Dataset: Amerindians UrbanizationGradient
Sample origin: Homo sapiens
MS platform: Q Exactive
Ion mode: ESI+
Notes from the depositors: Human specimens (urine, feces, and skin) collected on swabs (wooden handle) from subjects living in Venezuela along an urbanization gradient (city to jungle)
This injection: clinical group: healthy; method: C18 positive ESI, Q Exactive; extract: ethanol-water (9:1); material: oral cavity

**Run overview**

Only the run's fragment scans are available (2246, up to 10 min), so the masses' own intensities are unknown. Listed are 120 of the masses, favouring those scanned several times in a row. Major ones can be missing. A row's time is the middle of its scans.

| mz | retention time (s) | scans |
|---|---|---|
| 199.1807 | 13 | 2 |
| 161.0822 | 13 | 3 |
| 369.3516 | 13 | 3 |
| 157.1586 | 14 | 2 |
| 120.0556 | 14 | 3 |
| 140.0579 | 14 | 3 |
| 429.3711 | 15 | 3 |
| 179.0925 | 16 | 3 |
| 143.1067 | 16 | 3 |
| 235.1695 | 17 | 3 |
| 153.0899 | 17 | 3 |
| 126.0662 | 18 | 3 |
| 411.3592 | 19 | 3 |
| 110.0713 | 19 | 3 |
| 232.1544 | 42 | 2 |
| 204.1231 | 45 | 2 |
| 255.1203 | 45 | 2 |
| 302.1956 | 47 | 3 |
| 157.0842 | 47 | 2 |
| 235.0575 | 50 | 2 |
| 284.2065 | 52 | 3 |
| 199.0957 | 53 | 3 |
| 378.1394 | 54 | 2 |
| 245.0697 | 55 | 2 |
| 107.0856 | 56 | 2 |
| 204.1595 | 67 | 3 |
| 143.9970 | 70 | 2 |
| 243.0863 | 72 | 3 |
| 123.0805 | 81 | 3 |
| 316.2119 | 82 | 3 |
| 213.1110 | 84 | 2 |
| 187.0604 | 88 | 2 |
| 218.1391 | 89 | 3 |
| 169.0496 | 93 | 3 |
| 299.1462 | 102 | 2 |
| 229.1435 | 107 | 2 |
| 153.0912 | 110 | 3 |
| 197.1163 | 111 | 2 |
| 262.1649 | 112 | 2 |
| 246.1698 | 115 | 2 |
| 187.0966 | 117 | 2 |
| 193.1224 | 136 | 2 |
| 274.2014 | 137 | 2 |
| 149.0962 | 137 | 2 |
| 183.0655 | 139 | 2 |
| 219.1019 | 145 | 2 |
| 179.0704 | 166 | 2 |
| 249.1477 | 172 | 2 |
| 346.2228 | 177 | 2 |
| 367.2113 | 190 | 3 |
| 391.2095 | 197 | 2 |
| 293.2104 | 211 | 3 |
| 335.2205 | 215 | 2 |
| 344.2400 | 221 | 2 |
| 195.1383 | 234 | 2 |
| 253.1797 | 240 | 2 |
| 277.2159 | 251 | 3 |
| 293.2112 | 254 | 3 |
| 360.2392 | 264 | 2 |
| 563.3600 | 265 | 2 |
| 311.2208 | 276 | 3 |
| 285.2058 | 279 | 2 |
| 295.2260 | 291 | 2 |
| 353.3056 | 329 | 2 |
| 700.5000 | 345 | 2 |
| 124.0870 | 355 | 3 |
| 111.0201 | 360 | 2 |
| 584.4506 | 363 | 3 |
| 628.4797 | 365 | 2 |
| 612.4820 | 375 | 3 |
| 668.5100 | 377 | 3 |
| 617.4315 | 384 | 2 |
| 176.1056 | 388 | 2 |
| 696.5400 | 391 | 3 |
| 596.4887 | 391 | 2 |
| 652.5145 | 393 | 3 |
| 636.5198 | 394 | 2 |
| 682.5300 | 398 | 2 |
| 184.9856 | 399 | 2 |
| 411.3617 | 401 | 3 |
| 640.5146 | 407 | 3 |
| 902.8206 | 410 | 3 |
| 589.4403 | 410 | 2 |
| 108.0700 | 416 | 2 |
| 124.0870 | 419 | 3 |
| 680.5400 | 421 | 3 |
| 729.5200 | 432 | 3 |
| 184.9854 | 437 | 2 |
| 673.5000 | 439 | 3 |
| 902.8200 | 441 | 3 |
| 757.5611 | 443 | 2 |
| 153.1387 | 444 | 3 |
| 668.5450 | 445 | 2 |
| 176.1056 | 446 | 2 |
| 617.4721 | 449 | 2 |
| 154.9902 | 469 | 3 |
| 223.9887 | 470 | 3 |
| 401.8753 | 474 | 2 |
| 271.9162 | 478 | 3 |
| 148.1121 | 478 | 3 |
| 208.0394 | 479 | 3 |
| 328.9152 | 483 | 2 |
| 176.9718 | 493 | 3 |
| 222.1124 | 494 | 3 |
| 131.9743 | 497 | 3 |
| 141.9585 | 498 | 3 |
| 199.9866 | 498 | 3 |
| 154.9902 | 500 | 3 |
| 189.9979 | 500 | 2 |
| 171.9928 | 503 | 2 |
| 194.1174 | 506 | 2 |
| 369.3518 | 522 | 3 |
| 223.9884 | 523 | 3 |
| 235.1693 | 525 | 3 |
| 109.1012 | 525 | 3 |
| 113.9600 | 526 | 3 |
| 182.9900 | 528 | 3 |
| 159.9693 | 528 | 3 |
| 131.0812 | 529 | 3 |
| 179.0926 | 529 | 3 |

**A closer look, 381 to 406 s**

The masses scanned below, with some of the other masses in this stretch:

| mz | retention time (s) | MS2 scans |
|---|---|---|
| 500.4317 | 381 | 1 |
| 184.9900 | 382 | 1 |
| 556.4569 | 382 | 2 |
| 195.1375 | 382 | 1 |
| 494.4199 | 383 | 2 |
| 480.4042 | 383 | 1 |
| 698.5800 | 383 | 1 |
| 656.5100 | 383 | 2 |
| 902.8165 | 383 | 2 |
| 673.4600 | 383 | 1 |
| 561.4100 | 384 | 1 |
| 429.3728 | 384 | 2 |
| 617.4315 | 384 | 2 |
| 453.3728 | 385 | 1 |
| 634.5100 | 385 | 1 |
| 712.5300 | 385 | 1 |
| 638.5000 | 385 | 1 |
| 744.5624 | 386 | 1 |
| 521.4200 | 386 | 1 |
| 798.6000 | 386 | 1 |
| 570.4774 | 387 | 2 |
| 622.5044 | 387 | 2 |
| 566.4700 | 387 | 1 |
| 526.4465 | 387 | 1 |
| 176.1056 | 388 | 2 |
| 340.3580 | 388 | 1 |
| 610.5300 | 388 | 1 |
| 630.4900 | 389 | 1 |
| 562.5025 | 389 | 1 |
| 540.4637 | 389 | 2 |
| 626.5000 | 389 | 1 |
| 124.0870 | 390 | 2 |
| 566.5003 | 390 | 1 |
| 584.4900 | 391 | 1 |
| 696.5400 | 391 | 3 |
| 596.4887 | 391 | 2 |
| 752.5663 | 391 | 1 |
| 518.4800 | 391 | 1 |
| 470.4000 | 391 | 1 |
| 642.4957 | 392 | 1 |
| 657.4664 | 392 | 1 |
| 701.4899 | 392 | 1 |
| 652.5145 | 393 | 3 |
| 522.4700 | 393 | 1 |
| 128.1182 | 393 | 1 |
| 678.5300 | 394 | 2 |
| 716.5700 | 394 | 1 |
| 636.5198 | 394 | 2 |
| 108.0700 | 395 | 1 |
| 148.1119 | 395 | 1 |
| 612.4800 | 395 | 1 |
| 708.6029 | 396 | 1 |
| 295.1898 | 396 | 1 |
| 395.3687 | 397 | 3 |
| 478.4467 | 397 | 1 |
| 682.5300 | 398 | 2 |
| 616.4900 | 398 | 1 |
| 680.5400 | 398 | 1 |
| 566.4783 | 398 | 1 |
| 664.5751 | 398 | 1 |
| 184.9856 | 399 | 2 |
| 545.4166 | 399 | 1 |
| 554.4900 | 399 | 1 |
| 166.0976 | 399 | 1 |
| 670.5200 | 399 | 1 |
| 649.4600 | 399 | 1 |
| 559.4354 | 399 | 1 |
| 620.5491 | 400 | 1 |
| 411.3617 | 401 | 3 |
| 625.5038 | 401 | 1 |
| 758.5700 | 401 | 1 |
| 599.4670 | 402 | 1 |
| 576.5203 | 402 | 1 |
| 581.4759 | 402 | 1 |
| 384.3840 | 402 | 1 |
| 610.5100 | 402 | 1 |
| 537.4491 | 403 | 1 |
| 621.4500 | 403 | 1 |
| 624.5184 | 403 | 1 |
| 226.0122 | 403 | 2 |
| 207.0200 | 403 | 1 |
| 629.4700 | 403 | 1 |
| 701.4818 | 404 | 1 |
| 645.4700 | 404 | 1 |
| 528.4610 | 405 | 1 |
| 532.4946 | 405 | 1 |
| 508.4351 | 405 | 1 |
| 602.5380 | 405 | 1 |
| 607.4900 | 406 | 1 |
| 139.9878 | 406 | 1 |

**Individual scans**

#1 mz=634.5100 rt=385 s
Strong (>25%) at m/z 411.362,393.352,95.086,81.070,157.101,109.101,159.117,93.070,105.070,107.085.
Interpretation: Fragments with one fitting formula: 159.117 C12H15+, 157.101 C12H13+, 109.101 C8H13+, 107.085 C8H11+, 105.070 C8H9+, 95.086 C7H11+, 93.070 C7H9+, 81.070 C6H9+.

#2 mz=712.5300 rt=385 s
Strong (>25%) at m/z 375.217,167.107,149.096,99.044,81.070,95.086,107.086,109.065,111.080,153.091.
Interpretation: Fragments with one fitting formula: 109.065 C7H9O+, 107.086 C8H11+, 99.044 C5H7O2+, 95.086 C7H11+, 81.070 C6H9+. Candidate ion formulas, none certain: C40H75NO7P+, score 0.36.

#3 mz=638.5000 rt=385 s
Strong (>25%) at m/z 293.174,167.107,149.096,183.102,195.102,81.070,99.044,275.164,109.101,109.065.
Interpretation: Tentative composition C37H68NO7+. (p = 0.59).
Peaks: 293.174 C17H25O4+; 275.164 C17H23O3+; 195.102 C11H15O3+; 183.102 C10H15O3+; 167.107 C10H15O2+; 149.096 C10H13O+; 109.101 C8H13+; 109.065 C7H9O+; 99.044 C5H7O2+; 81.070 C6H9+

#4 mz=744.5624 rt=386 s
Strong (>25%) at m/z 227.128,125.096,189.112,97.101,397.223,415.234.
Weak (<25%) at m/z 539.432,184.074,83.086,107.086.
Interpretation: Tentative composition C41H78NO10+.
Peaks: 539.432 C32H59O6+; 415.234 C21H35O8+; 397.223 C21H33O7+; 227.128 C12H19O4+; 189.112 C9H17O4+; 107.086 C8H11+; 97.101 C7H13+; 83.086 C6H11+

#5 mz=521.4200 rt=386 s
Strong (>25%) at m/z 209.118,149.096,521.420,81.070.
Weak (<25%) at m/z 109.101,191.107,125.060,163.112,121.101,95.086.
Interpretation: Precursor ion composition C32H57O5+; no structure assigned.
Peaks: 521.420 precursor; 209.118 C12H17O3+; 191.107 C12H15O2+; 163.112 C11H15O+; 149.096 C10H13O+; 125.060 C7H9O2+; 109.101 C8H13+; 95.086 C7H11+; 81.070 C6H9+

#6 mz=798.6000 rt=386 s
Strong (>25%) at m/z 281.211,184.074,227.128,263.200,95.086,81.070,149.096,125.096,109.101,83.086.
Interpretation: Tentative composition C45H85NO8P+. (p = 0.53).
Peaks: 281.211 C17H29O3+; 263.200 C17H27O2+; 227.128 C12H19O4+; 184.074 C5H15NO4P+; 149.096 C10H13O+; 109.101 C8H13+; 95.086 C7H11+; 83.086 C6H11+; 81.070 C6H9+

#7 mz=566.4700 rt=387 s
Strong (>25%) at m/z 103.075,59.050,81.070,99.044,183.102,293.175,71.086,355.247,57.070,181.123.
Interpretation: Fragments with one fitting formula: 81.070 C6H9+, 71.086 C5H11+, 59.050 C3H7O+, 57.070 C4H9+.

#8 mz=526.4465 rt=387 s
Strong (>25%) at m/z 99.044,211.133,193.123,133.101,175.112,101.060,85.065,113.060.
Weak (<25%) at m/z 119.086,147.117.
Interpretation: Candidate ion formulas, none certain: C31H60NO5+, score 0.88. Under C31H60NO5+: assigned product ions: 211.133 C12H19O3+, 193.123 C12H17O2+, 175.112 C12H15O+, 147.117 C11H15+, 119.086 C9H11+, 113.060 C6H9O2+, 101.060 C5H9O2+, 99.044 C5H7O2+, 85.065 C5H9O+.

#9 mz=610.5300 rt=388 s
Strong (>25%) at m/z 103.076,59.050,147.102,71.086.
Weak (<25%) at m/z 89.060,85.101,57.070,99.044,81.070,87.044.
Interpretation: Fragments with one fitting formula: 147.102 C7H15O3+, 103.076 C5H11O2+, 99.044 C5H7O2+, 89.060 C4H9O2+, 87.044 C4H7O2+, 85.101 C6H13+, 81.070 C6H9+, 71.086 C5H11+, 59.050 C3H7O+, 57.070 C4H9+. Commonly read as 89.060 (polyethylene glycol unit), though other structures fit.

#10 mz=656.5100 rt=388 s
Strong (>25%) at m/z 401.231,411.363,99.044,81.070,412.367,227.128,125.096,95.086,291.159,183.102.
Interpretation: Ion formula C37H70NO8+; adduct and structure open. A better scan would help confirm this. (p = 0.95).
Peaks: 291.159 C17H23O4+; 227.128 C12H19O4+; 183.102 C10H15O3+; 99.044 C5H7O2+; 95.086 C7H11+; 81.070 C6H9+

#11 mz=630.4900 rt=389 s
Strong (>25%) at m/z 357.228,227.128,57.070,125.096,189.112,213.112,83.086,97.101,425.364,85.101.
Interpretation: Fragments with one fitting formula: 97.101 C7H13+, 85.101 C6H13+, 83.086 C6H11+, 57.070 C4H9+.

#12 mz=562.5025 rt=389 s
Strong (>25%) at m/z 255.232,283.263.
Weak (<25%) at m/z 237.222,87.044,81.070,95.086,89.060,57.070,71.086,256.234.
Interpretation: Tentative composition C32H68NO6+. (p = 0.59).
Peaks: 283.263 C18H35O2+; 255.232 C16H31O2+; 237.222 C16H29O+; 95.086 C7H11+; 87.044 C4H7O2+; 81.070 C6H9+; 71.086 C5H11+; 57.070 C4H9+

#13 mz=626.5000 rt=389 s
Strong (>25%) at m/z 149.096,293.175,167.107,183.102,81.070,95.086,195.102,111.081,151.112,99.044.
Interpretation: Tentative composition C36H68NO7+. (p = 0.67).
Peaks: 293.175 C17H25O4+; 195.102 C11H15O3+; 183.102 C10H15O3+; 167.107 C10H15O2+; 151.112 C10H15O+; 149.096 C10H13O+; 111.081 C7H11O+; 99.044 C5H7O2+; 95.086 C7H11+; 81.070 C6H9+

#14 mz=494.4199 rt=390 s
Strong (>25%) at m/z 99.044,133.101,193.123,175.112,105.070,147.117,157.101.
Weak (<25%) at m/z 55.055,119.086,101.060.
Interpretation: C30H56NO4+; most likely C30H52O4 as [M+NH4]+. No structure assigned. (p = 0.81).
Peaks: 193.123 C12H17O2+; 175.112 C12H15O+; 157.101 C12H13+; 147.117 C11H15+; 119.086 C9H11+; 105.070 C8H9+; 101.060 C5H9O2+; 99.044 C5H7O2+; 55.055 C4H7+

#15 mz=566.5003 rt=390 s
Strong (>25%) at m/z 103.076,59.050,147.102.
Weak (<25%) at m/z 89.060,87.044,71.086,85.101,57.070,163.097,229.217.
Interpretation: Tentative composition C31H68NO7+. (p = 0.57).
Peaks: 229.217 C14H29O2+; 163.097 C7H15O4+; 147.102 C7H15O3+; 103.076 C5H11O2+; 87.044 C4H7O2+; 85.101 C6H13+; 71.086 C5H11+; 59.050 C3H7O+; 57.070 C4H9+
Ranked candidates for C31H64O7 [M+NH4]+: CCCCCCCCCCCCCCCCCCOCCOCCOCCOCCOCCOCCOC: 28%; something else: 72%

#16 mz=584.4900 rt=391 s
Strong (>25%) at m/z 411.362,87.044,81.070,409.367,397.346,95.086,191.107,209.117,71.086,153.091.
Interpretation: Tentative composition C34H66NO6+. (p = 0.51).
Peaks: 409.367 C26H49O3+; 209.117 C12H17O3+; 191.107 C12H15O2+; 153.091 C9H13O2+; 95.086 C7H11+; 87.044 C4H7O2+; 81.070 C6H9+; 71.086 C5H11+

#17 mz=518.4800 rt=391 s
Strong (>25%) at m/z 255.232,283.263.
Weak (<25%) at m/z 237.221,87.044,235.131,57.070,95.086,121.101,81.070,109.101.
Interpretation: Tentative composition C30H64NO5+. (p = 0.59).
Peaks: 283.263 C18H35O2+; 255.232 C16H31O2+; 237.221 C16H29O+; 109.101 C8H13+; 95.086 C7H11+; 87.044 C4H7O2+; 81.070 C6H9+; 57.070 C4H9+

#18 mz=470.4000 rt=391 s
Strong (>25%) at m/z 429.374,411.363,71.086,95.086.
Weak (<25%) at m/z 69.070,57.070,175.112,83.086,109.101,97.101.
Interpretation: Ion formula C31H52NO2+; adduct and structure open. This ion alone may not settle the call. (p = 0.93).
Peaks: 429.374 C29H49O2+ (loss of C2H3N); 411.363 C29H47O+ (loss of C2H5NO); 175.112 C12H15O+; 109.101 C8H13+; 97.101 C7H13+; 95.086 C7H11+; 83.086 C6H11+; 71.086 C5H11+; 69.070 C5H9+; 57.070 C4H9+

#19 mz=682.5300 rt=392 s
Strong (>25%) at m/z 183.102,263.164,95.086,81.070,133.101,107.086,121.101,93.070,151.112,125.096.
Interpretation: Fragments with one fitting formula: 151.112 C10H15O+, 107.086 C8H11+, 95.086 C7H11+, 93.070 C7H9+, 81.070 C6H9+.

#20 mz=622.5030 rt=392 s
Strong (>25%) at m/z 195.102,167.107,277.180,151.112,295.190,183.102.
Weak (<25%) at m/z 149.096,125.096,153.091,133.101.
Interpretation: Tentative composition C37H68NO6+. This ion alone may not settle the call. (p = 0.52).
Peaks: 295.190 C17H27O4+; 277.180 C17H25O3+; 195.102 C11H15O3+; 183.102 C10H15O3+; 167.107 C10H15O2+; 153.091 C9H13O2+; 151.112 C10H15O+; 149.096 C10H13O+

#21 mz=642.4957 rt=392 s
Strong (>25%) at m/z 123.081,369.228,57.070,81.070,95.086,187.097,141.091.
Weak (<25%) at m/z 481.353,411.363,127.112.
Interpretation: Fragments with one fitting formula: 95.086 C7H11+, 81.070 C6H9+, 57.070 C4H9+. Candidate ion formulas, none certain: C36H68NO8+, score 0.38.

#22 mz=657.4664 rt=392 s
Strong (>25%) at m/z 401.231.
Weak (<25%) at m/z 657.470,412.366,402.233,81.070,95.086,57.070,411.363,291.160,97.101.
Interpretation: C38H66NaO7+; most likely C38H66O7 as [M+Na]+. No structure assigned. (p = 0.92).
Peaks: 657.470 precursor; 411.363 C29H47O+; 401.231 C22H34NaO5+; 291.160 C17H23O4+; 97.101 C7H13+; 95.086 C7H11+; 81.070 C6H9+; 57.070 C4H9+

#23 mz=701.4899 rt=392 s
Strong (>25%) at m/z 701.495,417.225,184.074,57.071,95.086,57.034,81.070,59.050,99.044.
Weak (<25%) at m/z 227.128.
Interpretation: Fragments with one fitting formula: 99.044 C5H7O2+, 95.086 C7H11+, 81.070 C6H9+, 59.050 C3H7O+, 57.071 C4H9+, 57.034 C3H5O+.

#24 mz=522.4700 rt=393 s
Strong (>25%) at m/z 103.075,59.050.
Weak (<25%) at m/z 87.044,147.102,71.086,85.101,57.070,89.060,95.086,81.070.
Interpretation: Fragments with one fitting formula: 95.086 C7H11+, 89.060 C4H9O2+, 87.044 C4H7O2+, 85.101 C6H13+, 81.070 C6H9+, 71.086 C5H11+, 59.050 C3H7O+, 57.070 C4H9+. Commonly read as 89.060 (polyethylene glycol unit), though other structures fit.

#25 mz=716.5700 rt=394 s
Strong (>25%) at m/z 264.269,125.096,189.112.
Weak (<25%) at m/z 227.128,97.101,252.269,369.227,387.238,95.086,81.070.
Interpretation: A weak lead: HexCer 34:1;O3, C40H77NO9, [M+H]+. A better scan would help confirm this. (p = 0.52).
Peaks: 387.238 C20H35O7+; 369.227 C20H33O6+; 264.269 C18H34N+; 252.269 C17H34N+; 227.128 C12H19O4+; 189.112 C9H17O4+; 97.101 C7H13+; 95.086 C7H11+; 81.070 C6H9+

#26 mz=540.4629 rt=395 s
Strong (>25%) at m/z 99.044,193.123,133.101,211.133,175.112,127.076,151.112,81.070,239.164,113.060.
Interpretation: Tentative composition C32H62NO5+. (p = 0.58).
Peaks: 239.164 C14H23O3+; 211.133 C12H19O3+; 193.123 C12H17O2+; 175.112 C12H15O+; 151.112 C10H15O+; 127.076 C7H11O2+; 113.060 C6H9O2+; 99.044 C5H7O2+; 81.070 C6H9+

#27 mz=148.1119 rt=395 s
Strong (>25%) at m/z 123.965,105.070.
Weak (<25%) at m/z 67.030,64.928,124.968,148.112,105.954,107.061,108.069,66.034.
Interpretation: Ion formula C10H14N+; adduct and structure open. A better scan would help confirm this. Some main peaks are unassigned, so the spectrum may be mixed.

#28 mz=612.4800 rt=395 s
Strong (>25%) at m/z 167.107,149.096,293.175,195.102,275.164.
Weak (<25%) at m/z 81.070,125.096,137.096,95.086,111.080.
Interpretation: Fragments with one fitting formula: 149.096 C10H13O+, 95.086 C7H11+, 81.070 C6H9+. Candidate ion formulas, none certain: C35H66NO7+, score 0.27.

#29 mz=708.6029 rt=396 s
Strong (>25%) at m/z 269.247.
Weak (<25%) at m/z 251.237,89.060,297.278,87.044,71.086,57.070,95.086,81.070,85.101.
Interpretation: Fragments with one fitting formula: 95.086 C7H11+, 89.060 C4H9O2+, 87.044 C4H7O2+, 85.101 C6H13+, 81.070 C6H9+, 71.086 C5H11+, 57.070 C4H9+.

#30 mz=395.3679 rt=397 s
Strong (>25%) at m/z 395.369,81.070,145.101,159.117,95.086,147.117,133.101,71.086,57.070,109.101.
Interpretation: C29H47+; most likely C29H50O2 as [M+H-2H2O]+. No structure assigned. (p = 0.86). Class: Steroids and steroid derivatives.
Peaks: 395.369 precursor; 159.117 C12H15+; 147.117 C11H15+; 145.101 C11H13+; 109.101 C8H13+; 95.086 C7H11+; 81.070 C6H9+; 71.086 C5H11+; 57.070 C4H9+

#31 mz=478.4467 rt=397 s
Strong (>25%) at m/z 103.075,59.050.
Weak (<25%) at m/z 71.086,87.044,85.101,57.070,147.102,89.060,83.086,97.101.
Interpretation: Fragments with one fitting formula: 97.101 C7H13+, 89.060 C4H9O2+, 87.044 C4H7O2+, 85.101 C6H13+, 83.086 C6H11+, 71.086 C5H11+, 59.050 C3H7O+, 57.070 C4H9+.

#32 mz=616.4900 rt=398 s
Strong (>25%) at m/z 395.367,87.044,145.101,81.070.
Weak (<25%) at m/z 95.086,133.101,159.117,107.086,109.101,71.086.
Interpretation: Tentative composition C36H67NNaO5+. This ion alone may not settle the call. (p = 0.84).
Peaks: 159.117 C12H15+; 145.101 C11H13+; 109.101 C8H13+; 107.086 C8H11+; 95.086 C7H11+; 87.044 C4H7O2+; 81.070 C6H9+; 71.086 C5H11+

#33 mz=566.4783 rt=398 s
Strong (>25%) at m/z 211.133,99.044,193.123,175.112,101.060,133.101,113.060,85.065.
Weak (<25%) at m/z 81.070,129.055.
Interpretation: Tentative composition C34H64NO5+. The call may need more than this one scan. (p = 0.56).
Peaks: 211.133 C12H19O3+; 193.123 C12H17O2+; 175.112 C12H15O+; 129.055 C6H9O3+; 113.060 C6H9O2+; 101.060 C5H9O2+; 99.044 C5H7O2+; 85.065 C5H9O+; 81.070 C6H9+

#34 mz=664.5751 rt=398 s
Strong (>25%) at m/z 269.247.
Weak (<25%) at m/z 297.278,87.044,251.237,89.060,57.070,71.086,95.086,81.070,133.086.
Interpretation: Fragments with one fitting formula: 95.086 C7H11+, 89.060 C4H9O2+, 87.044 C4H7O2+, 81.070 C6H9+, 71.086 C5H11+, 57.070 C4H9+.

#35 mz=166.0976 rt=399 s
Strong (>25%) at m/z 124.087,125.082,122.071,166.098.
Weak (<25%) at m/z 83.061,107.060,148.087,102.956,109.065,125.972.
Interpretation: C8H12N3O+; most likely C8H11N3O as [M+H]+. No structure assigned. (p = 0.88).
Peaks: 166.098 precursor; 148.087 C8H10N3+ (loss of H2O); 124.087 C6H10N3+ (loss of C2H2O); 122.071 C6H8N3+ (loss of C2H4O); 107.060 C6H7N2+ (loss of C2H5NO); 83.061 C4H7N2+ (loss of C4H5NO)
Ranked candidates for C8H11N3O [M+H]+: N-[(2-methylpyrimidin-4-yl)methyl]acetamide, CC(=O)NCc1ccnc(C)n1: 5%; CC(=O)Cc1cnc(C)nc1N (in silico): 5%; Cc1ncc(CCC=O)c(N)n1 (in silico): 3%; something else: 87%

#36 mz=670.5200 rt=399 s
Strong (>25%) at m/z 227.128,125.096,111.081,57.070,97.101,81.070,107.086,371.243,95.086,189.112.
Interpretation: Fragments with one fitting formula: 107.086 C8H11+, 97.101 C7H13+, 95.086 C7H11+, 81.070 C6H9+, 57.070 C4H9+.

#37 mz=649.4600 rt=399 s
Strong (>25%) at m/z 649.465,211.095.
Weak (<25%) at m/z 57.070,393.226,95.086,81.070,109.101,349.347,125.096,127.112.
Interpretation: Fragments with one fitting formula: 109.101 C8H13+, 95.086 C7H11+, 81.070 C6H9+, 57.070 C4H9+.

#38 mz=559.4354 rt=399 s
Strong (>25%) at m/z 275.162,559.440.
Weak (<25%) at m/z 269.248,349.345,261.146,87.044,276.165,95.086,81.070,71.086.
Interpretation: Tentative composition C33H60NaO5+. (p = 0.77).
Peaks: 559.440 precursor; 349.345 C22H46NaO+; 275.162 C15H24NaO3+; 269.248 C17H33O2+; 261.146 C14H22NaO3+; 95.086 C7H11+; 87.044 C4H7O2+; 81.070 C6H9+

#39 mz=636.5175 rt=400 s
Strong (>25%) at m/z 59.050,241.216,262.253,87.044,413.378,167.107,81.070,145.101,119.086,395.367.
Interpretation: Tentative composition C38H70NO6+. A better scan would help confirm this. (p = 0.73).
Peaks: 413.378 C29H49O+; 262.253 C18H32N+; 241.216 C15H29O2+; 167.107 C10H15O2+; 145.101 C11H13+; 119.086 C9H11+; 87.044 C4H7O2+; 81.070 C6H9+; 59.050 C3H7O+

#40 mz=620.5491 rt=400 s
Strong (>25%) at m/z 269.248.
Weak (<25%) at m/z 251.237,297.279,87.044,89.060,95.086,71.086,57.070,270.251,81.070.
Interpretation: Fragments with one fitting formula: 95.086 C7H11+, 89.060 C4H9O2+, 87.044 C4H7O2+, 81.070 C6H9+, 71.086 C5H11+, 57.070 C4H9+.

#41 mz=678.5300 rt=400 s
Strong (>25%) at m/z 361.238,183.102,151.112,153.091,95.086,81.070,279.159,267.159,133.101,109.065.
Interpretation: C40H72NO7+; most likely C40H68O7 as [M+NH4]+. No structure assigned. (p = 0.72).
Peaks: 361.238 C22H33O4+; 279.159 C16H23O4+; 267.159 C15H23O4+; 183.102 C10H15O3+; 153.091 C9H13O2+; 151.112 C10H15O+; 109.065 C7H9O+; 95.086 C7H11+; 81.070 C6H9+

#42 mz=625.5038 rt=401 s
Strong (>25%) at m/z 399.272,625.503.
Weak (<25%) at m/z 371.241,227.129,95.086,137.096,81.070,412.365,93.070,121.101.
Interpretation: Tentative composition C37H69O7+. This ion alone may not settle the call. (p = 0.62).
Peaks: 625.503 precursor; 227.129 C12H19O4+; 137.096 C9H13O+; 95.086 C7H11+; 93.070 C7H9+; 81.070 C6H9+

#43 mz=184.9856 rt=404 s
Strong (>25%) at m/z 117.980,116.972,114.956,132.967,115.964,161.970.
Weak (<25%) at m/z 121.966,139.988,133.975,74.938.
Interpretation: Likely inorganic or metal-containing ion. (p = 0.80)

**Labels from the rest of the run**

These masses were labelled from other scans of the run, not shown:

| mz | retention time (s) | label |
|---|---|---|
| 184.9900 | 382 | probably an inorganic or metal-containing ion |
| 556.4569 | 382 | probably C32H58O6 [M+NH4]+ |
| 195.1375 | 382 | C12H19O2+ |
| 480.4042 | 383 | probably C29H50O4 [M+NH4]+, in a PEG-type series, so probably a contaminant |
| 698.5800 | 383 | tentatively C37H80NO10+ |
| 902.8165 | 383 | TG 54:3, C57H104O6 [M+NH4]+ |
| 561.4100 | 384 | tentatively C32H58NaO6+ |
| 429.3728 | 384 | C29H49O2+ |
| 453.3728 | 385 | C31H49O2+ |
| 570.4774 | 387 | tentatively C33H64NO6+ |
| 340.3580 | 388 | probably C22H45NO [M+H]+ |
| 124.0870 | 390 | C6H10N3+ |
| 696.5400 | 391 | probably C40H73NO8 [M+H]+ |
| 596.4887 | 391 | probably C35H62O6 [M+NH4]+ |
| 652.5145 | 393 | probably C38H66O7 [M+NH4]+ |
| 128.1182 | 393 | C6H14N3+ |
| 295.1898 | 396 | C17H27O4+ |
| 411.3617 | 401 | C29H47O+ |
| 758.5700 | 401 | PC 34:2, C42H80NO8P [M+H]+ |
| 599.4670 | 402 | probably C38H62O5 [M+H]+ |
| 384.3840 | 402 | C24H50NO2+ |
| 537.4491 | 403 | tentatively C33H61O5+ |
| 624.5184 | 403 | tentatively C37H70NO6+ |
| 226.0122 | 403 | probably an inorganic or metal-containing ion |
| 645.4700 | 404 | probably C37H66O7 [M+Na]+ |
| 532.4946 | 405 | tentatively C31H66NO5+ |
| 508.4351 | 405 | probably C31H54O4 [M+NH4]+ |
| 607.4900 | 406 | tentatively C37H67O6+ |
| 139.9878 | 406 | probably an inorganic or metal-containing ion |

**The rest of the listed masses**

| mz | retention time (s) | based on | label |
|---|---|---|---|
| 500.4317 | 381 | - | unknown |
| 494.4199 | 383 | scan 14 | probably C30H52O4 [M+NH4]+ |
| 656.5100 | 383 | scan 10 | probably C37H70NO8+, in a PEG-type series, so probably a contaminant |
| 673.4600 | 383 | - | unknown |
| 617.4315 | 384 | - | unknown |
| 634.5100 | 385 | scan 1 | unknown |
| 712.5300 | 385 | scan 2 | unknown |
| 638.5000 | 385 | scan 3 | tentatively C37H68NO7+ |
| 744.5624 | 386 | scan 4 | tentatively C41H78NO10+ |
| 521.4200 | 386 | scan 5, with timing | probably [M+H-H2O]+ of the molecule that gives 556.4569 (C32H58O6) |
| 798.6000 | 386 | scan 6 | tentatively C45H85NO8P+ |
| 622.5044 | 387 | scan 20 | tentatively C37H68NO6+ |
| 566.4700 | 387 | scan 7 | unknown |
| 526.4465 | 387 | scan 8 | unknown |
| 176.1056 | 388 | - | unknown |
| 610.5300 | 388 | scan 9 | unknown |
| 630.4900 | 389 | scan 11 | unknown |
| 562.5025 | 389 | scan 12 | tentatively C32H68NO6+ |
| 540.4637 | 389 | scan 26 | tentatively C32H62NO5+ |
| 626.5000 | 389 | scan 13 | tentatively C36H68NO7+ |
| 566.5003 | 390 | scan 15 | tentatively C31H68NO7+ |
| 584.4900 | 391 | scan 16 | tentatively C34H66NO6+ |
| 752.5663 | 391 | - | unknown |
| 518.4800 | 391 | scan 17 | tentatively C30H64NO5+ |
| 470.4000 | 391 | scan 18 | probably C31H52NO2+ |
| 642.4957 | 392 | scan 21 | unknown |
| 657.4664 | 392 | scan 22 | probably C38H66O7 [M+Na]+ |
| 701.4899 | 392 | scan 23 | unknown |
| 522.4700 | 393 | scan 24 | unknown |
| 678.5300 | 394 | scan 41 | probably C40H68O7 [M+NH4]+ |
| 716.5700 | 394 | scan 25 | tentatively HexCer 34:1;O3, C40H77NO9 [M+H]+ |
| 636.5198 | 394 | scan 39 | tentatively C38H70NO6+ |
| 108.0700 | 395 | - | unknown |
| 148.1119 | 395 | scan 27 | probably C10H14N+ (the spectrum may be mixed) |
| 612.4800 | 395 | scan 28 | unknown |
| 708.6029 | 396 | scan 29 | unknown |
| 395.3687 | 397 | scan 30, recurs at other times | probably C29H50O2 [M+H-2H2O]+ (perhaps background, or a peak's tail) |
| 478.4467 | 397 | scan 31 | unknown |
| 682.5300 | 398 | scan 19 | unknown |
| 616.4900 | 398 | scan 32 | tentatively C36H67NNaO5+ |
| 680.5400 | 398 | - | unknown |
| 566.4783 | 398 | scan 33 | tentatively C34H64NO5+ |
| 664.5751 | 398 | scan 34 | unknown |
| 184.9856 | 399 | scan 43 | probably an inorganic or metal-containing ion |
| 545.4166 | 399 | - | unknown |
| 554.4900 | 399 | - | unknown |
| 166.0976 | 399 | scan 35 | probably C8H11N3O [M+H]+ |
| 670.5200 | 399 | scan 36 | unknown |
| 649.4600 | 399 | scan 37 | unknown |
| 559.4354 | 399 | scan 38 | tentatively C33H60NaO5+ |
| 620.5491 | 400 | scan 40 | unknown |
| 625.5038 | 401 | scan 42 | tentatively C37H69O7+ |
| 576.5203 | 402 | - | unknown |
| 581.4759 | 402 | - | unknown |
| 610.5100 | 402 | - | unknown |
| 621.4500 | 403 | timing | probably [M+Na]+ of the molecule that gives 599.4670 (C38H62O5) |
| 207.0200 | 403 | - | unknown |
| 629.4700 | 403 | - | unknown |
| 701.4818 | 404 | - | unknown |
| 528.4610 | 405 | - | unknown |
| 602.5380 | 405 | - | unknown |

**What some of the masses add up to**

- At 382 s, 2 masses probably come from one molecule, C32H58O6: 556.4569 [M+NH4]+ and 521.4200 [M+H-H2O]+.
- At 402 s, 2 masses probably come from one molecule, C38H62O5: 599.4670 [M+H]+ and 621.4500 [M+Na]+.